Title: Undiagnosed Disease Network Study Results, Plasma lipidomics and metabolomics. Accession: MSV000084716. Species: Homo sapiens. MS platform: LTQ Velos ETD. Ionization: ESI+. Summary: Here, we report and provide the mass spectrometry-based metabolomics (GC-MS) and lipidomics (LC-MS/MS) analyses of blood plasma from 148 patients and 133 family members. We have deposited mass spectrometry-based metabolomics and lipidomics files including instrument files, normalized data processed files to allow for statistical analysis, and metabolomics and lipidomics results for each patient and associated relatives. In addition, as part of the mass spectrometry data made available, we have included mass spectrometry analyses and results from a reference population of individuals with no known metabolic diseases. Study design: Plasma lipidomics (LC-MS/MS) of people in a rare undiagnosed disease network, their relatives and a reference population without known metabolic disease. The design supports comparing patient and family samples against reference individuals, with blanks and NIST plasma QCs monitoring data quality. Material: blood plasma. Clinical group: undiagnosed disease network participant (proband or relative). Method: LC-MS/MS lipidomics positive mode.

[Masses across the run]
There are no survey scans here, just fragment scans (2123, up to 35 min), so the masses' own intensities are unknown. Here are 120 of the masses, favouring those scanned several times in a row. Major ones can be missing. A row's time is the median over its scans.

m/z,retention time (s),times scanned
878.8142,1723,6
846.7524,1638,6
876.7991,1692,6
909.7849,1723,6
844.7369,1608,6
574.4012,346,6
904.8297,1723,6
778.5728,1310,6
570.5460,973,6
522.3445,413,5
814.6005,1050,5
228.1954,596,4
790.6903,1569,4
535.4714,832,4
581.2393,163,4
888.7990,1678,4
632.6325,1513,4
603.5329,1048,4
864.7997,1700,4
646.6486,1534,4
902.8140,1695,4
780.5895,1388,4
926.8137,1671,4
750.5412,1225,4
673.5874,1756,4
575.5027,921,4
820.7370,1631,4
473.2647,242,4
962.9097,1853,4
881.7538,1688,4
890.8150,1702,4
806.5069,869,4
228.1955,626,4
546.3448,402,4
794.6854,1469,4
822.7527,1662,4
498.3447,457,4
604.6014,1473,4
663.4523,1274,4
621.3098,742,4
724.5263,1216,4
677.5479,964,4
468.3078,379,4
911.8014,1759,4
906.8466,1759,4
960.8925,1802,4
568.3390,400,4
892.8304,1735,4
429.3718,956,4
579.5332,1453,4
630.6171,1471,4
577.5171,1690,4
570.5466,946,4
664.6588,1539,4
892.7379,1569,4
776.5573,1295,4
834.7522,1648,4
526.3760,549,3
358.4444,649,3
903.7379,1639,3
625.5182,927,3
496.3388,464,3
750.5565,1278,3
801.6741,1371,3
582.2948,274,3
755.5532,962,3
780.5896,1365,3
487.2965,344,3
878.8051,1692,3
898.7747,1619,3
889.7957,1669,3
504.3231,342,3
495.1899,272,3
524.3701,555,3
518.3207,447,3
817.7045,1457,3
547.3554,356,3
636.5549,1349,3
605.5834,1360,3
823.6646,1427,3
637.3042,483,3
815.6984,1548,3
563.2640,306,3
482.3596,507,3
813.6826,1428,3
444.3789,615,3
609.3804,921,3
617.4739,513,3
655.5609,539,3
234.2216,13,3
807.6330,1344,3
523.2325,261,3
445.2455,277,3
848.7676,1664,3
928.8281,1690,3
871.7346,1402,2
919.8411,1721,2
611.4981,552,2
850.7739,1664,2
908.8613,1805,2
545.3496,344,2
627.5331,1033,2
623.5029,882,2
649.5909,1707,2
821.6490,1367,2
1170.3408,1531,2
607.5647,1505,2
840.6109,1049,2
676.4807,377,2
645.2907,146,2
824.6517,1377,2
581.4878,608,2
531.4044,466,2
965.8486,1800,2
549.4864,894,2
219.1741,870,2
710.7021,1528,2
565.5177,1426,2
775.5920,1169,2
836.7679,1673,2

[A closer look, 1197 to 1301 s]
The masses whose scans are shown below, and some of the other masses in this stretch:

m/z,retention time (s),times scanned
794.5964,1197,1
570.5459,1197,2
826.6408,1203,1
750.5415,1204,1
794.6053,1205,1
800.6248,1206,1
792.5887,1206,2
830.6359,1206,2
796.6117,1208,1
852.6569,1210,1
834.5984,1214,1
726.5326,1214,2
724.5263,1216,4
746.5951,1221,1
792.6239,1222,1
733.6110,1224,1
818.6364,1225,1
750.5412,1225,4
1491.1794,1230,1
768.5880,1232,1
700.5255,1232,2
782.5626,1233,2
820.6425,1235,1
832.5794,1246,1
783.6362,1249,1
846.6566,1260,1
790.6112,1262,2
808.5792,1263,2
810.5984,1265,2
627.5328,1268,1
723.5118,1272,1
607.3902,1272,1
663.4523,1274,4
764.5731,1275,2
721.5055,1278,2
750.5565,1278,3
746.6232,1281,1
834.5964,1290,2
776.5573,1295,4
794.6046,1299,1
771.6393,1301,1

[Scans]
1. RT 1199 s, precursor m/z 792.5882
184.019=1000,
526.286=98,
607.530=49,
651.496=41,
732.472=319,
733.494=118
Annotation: Best ion formula, uncertain: C46H83NO7P+. A better scan would help confirm this. Some main peaks are unassigned, so the spectrum may be mixed.

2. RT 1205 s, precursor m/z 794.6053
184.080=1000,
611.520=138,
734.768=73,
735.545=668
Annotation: Best ion formula, uncertain: C46H85NO7P+. A better scan would help confirm this. Some main peaks are unassigned, so the spectrum may be mixed.

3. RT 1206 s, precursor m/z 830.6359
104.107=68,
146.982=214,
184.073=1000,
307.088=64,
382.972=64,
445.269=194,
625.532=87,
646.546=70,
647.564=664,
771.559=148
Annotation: Low-mass fragments fit 104.107 C5H14NO+.

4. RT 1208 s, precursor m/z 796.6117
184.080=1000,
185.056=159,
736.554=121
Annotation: Best ion formula, uncertain: C46H85NO7P+. The selected precursor is its M+2 isotope peak.

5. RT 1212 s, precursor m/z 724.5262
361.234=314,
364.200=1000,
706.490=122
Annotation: Best ion formula, uncertain: C41H75NO7P+. A better scan would help confirm this. Estimated probability 0.78.

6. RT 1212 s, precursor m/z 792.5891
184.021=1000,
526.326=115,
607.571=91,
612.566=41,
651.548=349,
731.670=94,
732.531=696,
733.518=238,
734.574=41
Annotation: Likely formula C46H82NO7P ([M+H]+, ion C46H83NO7P+). Estimated probability 0.70.
Peaks:
m/z 651.548 C40H76O4P+
m/z 732.531 C43H75NO6P+ (C3H8O lost)
m/z 733.518 C43H74O7P+ (C3H9N lost)

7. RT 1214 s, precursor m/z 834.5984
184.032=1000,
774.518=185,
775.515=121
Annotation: Best ion formula, uncertain: C48H85NO8P+. A better scan would help confirm this.

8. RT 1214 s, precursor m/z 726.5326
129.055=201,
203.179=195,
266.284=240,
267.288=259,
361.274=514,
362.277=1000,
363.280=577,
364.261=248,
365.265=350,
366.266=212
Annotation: Best ion formula, uncertain: C41H75NO7P+. The selected precursor is its M+2 isotope peak. Estimated probability 0.65.

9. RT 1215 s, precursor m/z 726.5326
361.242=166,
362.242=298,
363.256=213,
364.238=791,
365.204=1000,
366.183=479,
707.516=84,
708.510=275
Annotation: Best ion formula, uncertain: C41H75NO7P+. The selected precursor is its M+2 isotope peak. Estimated probability 0.57.

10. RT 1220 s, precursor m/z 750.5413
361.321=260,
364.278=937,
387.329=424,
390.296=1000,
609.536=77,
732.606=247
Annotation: Best ion formula, uncertain: C43H77NO7P+. A better scan would help confirm this.

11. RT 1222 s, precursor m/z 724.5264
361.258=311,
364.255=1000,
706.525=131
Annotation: Best ion formula, uncertain: C41H75NO7P+.

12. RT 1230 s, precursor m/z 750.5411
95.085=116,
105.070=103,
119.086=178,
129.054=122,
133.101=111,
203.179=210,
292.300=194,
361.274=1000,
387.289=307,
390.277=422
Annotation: Ion formula C43H77NO7P+; adduct and structure open. Estimated probability 1.00.
Peaks:
m/z 95.085 C7H11+
m/z 105.070 C8H9+
m/z 119.086 C9H11+
m/z 129.054 C6H9O3+
m/z 133.101 C10H13+
m/z 203.179 C15H23+
m/z 292.300 C20H38N+
m/z 361.274 C23H37O3+
m/z 387.289 C25H39O3+
m/z 390.277 C20H41NO4P+

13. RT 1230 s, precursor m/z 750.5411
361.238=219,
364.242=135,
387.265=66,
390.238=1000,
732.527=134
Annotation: Best ion formula, uncertain: C43H77NO7P+. A better scan would help confirm this.

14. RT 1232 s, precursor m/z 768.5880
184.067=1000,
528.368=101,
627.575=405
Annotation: Best ion formula, uncertain: C44H83NO7P+. Some main peaks are unassigned, so the spectrum may be mixed.

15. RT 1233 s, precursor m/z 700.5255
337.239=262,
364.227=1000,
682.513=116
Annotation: Likely formula C39H74NO7P ([M+H]+, ion C39H75NO7P+). A better scan would help confirm this. Estimated probability 0.77.
Peaks:
m/z 364.227 C24H30NO2+

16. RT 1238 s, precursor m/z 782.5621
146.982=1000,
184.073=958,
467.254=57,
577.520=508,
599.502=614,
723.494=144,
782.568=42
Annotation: Ion formula C42H82NNaO8P+; adduct and structure open. Estimated probability 0.97.
Peaks:
m/z 146.982 C2H5NaO4P+
m/z 467.254 C23H41NaO6P+
m/z 577.520 C37H69O4+
m/z 723.494 C39H73NaO8P+ (C3H9N lost)
m/z 782.568 C42H82NNaO8P+ (precursor)

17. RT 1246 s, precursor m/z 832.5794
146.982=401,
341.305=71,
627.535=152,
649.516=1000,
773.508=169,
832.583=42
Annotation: Tentatively the lipid PC 38:4 (C46H84NO8P, [M+Na]+). Estimated probability 0.50.
Peaks:
m/z 146.982 C2H5NaO4P+
m/z 341.305 C21H41O3+
m/z 627.535 C41H71O4+
m/z 773.508 C43H75NaO8P+ (C3H9N lost)
m/z 832.583 C46H84NNaO8P+ (precursor)

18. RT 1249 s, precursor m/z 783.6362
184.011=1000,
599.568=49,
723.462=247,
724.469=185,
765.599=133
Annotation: Ion formula C45H88N2O6P+; adduct and structure open. A better scan would help confirm this.

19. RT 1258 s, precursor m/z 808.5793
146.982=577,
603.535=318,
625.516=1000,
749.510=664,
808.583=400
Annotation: Best ion formula, uncertain: C44H84NNaO8P+. Estimated probability 0.64.
Peaks:
m/z 146.982 C2H5NaO4P+
m/z 603.535 C39H71O4+
m/z 749.510 C41H75NaO8P+ (C3H9N lost)
m/z 808.583 C44H84NNaO8P+ (precursor)

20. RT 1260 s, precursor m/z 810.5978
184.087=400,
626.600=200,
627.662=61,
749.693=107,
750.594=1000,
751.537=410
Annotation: Likely formula C46H84NO8P ([M+H]+, ion C46H85NO8P+). A better scan would help confirm this. Estimated probability 0.72.
Peaks:
m/z 750.594 C45H83O6P+•

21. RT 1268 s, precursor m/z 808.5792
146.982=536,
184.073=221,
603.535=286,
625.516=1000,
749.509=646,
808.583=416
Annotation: Best ion formula, uncertain: C44H84NNaO8P+. Estimated probability 0.64.
Peaks:
m/z 146.982 C2H5NaO4P+
m/z 603.535 C39H71O4+
m/z 749.509 C41H75NaO8P+ (C3H9N lost)
m/z 808.583 C44H84NNaO8P+ (precursor)

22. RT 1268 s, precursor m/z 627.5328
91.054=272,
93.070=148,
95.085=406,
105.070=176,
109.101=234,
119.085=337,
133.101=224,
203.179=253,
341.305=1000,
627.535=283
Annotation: Likely formula C41H72O5 ([M+H-H2O]+, ion C41H71O4+). Estimated probability 0.95.
Peaks:
m/z 91.054 C7H7+
m/z 93.070 C7H9+
m/z 95.085 C7H11+
m/z 105.070 C8H9+
m/z 109.101 C8H13+
m/z 119.085 C9H11+
m/z 133.101 C10H13+
m/z 203.179 C15H23+
m/z 341.305 C21H41O3+
m/z 627.535 C41H71O4+ (precursor)

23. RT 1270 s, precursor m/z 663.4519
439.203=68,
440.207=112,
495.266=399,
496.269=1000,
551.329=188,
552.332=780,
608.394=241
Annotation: Likely Tris(2,4-di-tert-butylphenyl)phosphate, CC(C)(C)c1ccc(OP(=O)(Oc2ccc(C(C)(C)C)cc2C(C)(C)C)Oc2ccc(C(C)(C)C)cc2C(C)(C)C)c(C(C)(C)C)c1 (C42H63O4P, [M+H]+).

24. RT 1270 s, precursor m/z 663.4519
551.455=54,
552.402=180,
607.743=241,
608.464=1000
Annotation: Ion formula C42H64O4P+; adduct and structure open. A better scan would help confirm this. Some main peaks are unassigned, so the spectrum may be mixed.

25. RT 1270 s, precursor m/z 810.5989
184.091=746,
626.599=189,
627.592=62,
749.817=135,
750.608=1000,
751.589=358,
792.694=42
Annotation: Best ion formula, uncertain: C46H85NO8P+.

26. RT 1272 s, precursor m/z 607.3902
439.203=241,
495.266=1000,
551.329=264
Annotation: Likely formula C38H55O4P ([M+H]+, ion C38H56O4P+). Estimated probability 0.88. Likely class: Organic phosphoric acids and derivatives.
Chance of each structure for C38H55O4P [M+H]+:
16% CC(C)(C)c1ccc(OP(=O)(Oc2ccc(C(C)(C)C)cc2C(C)(C)C)Oc2ccc(C(C)(C)C)cc2C(C)(C)C)cc1 (in silico)
4% (2-tert-butylphenyl) bis(2,4-ditert-butylphenyl) phosphate, CC(C)(C)c1ccc(OP(=O)(Oc2ccccc2C(C)(C)C)Oc2ccc(C(C)(C)C)cc2C(C)(C)C)c(C(C)(C)C)c1
80% something else
Peaks:
m/z 439.203 C26H32O4P+
m/z 495.266 C30H40O4P+
m/z 551.329 C34H48O4P+ (C4H8 lost)

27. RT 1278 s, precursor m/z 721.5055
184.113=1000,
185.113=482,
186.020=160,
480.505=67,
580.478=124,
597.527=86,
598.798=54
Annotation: Best ion formula, uncertain: C38H73O12+. A better scan would help confirm this. Some main peaks are unassigned, so the spectrum may be mixed.

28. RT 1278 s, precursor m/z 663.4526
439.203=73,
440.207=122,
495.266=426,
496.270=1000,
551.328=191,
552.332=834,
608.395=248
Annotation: Likely Tris(2,4-di-tert-butylphenyl)phosphate, CC(C)(C)c1ccc(OP(=O)(Oc2ccc(C(C)(C)C)cc2C(C)(C)C)Oc2ccc(C(C)(C)C)cc2C(C)(C)C)c(C(C)(C)C)c1 (C42H63O4P, [M+H]+).

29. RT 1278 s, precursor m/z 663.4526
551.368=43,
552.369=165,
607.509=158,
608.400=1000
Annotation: Likely Tris(2,4-di-tert-butylphenyl)phosphate, CC(C)(C)c1ccc(OP(=O)(Oc2ccc(C(C)(C)C)cc2C(C)(C)C)Oc2ccc(C(C)(C)C)cc2C(C)(C)C)c(C(C)(C)C)c1 (C42H63O4P, [M+H]+). A better scan would help confirm this. Estimated probability 0.78.
Chance of each structure for C42H63O4P [M+H]+:
78% Tris(2,4-di-tert-butylphenyl)phosphate, CC(C)(C)c1ccc(OP(=O)(Oc2ccc(C(C)(C)C)cc2C(C)(C)C)Oc2ccc(C(C)(C)C)cc2C(C)(C)C)c(C(C)(C)C)c1
22% something else
Peaks:
m/z 608.400 C38H57O4P+•

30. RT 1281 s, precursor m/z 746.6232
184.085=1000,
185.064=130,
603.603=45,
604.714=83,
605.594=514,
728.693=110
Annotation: Best ion formula, uncertain: C42H86N2O6P+. The selected precursor is its M+1 isotope peak. Estimated probability 0.55.

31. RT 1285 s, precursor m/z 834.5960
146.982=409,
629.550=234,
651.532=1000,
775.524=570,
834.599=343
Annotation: Best ion formula, uncertain: C46H86NNaO8P+. Estimated probability 0.59.
Peaks:
m/z 146.982 C2H5NaO4P+
m/z 775.524 C43H77NaO8P+ (C3H9N lost)
m/z 834.599 C46H86NNaO8P+ (precursor)

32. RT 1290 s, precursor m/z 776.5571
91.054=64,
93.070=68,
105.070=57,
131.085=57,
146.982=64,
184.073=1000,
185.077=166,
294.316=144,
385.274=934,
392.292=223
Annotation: Ion formula C45H79NO7P+; adduct and structure open. Estimated probability 0.99.
Peaks:
m/z 91.054 C7H7+
m/z 93.070 C7H9+
m/z 105.070 C8H9+
m/z 131.085 C10H11+
m/z 184.073 C5H15NO4P+
m/z 294.316 C20H40N+
m/z 385.274 C25H37O3+
m/z 392.292 C20H43NO4P+

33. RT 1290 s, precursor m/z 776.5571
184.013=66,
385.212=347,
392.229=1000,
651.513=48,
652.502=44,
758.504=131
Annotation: Ion formula C45H79NO7P+; adduct and structure open. A better scan would help confirm this.

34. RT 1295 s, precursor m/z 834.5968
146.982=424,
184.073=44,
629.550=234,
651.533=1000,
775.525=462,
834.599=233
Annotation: Best ion formula, uncertain: C46H86NNaO8P+. Estimated probability 0.59. Likely class: Glycerophospholipids.
Peaks:
m/z 146.982 C2H5NaO4P+
m/z 629.550 C41H73O4+
m/z 775.525 C43H77NaO8P+ (C3H9N lost)
m/z 834.599 C46H86NNaO8P+ (precursor)

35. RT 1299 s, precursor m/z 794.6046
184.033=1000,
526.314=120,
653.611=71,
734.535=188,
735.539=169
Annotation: Best ion formula, uncertain: C46H85NO7P+. A better scan would help confirm this.

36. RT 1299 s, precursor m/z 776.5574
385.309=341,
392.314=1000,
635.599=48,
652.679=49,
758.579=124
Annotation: Ion formula C45H79NO7P+; adduct and structure open. A better scan would help confirm this.

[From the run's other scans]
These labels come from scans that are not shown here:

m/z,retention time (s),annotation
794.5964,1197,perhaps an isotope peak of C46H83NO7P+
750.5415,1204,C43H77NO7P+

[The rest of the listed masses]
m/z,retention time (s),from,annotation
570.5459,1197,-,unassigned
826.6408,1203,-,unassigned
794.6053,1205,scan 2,tentatively C46H85NO7P+ (the spectrum may be mixed)
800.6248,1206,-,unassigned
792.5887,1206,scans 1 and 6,probably C46H82NO7P [M+H]+
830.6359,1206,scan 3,unassigned
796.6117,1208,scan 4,perhaps an isotope peak of C46H85NO7P+
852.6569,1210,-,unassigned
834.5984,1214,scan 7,tentatively C48H85NO8P+
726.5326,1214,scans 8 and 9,perhaps an isotope peak of C41H75NO7P+
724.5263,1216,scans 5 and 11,tentatively C41H75NO7P+
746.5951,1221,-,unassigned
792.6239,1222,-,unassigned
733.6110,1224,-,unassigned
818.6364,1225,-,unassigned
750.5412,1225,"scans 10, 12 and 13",tentatively C43H77NO7P+
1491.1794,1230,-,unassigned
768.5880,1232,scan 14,tentatively C44H83NO7P+ (the spectrum may be mixed)
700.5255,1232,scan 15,probably C39H74NO7P [M+H]+
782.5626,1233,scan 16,C42H82NNaO8P+
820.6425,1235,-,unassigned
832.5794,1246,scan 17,"tentatively PC 38:4, C46H84NO8P [M+Na]+"
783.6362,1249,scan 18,probably C45H88N2O6P+
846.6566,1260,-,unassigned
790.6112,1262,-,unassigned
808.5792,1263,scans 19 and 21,tentatively C44H84NNaO8P+
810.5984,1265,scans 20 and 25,probably C46H84NO8P [M+H]+
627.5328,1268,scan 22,probably C41H72O5 [M+H-H2O]+
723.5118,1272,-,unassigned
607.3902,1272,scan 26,probably C38H55O4P [M+H]+
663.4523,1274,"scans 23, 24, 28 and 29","likely Tris(2,4-di-tert-butylphenyl)phosphate, C42H63O4P [M+H]+, usually a lab contaminant"
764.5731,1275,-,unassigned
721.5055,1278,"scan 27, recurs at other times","tentatively C38H73O12+ (the spectrum may be mixed) (perhaps background, or a peak's tail)"
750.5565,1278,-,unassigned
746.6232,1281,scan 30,perhaps an isotope peak of C42H86N2O6P+
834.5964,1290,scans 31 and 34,tentatively C46H86NNaO8P+
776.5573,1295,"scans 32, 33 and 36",C45H79NO7P+
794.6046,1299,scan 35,tentatively C46H85NO7P+
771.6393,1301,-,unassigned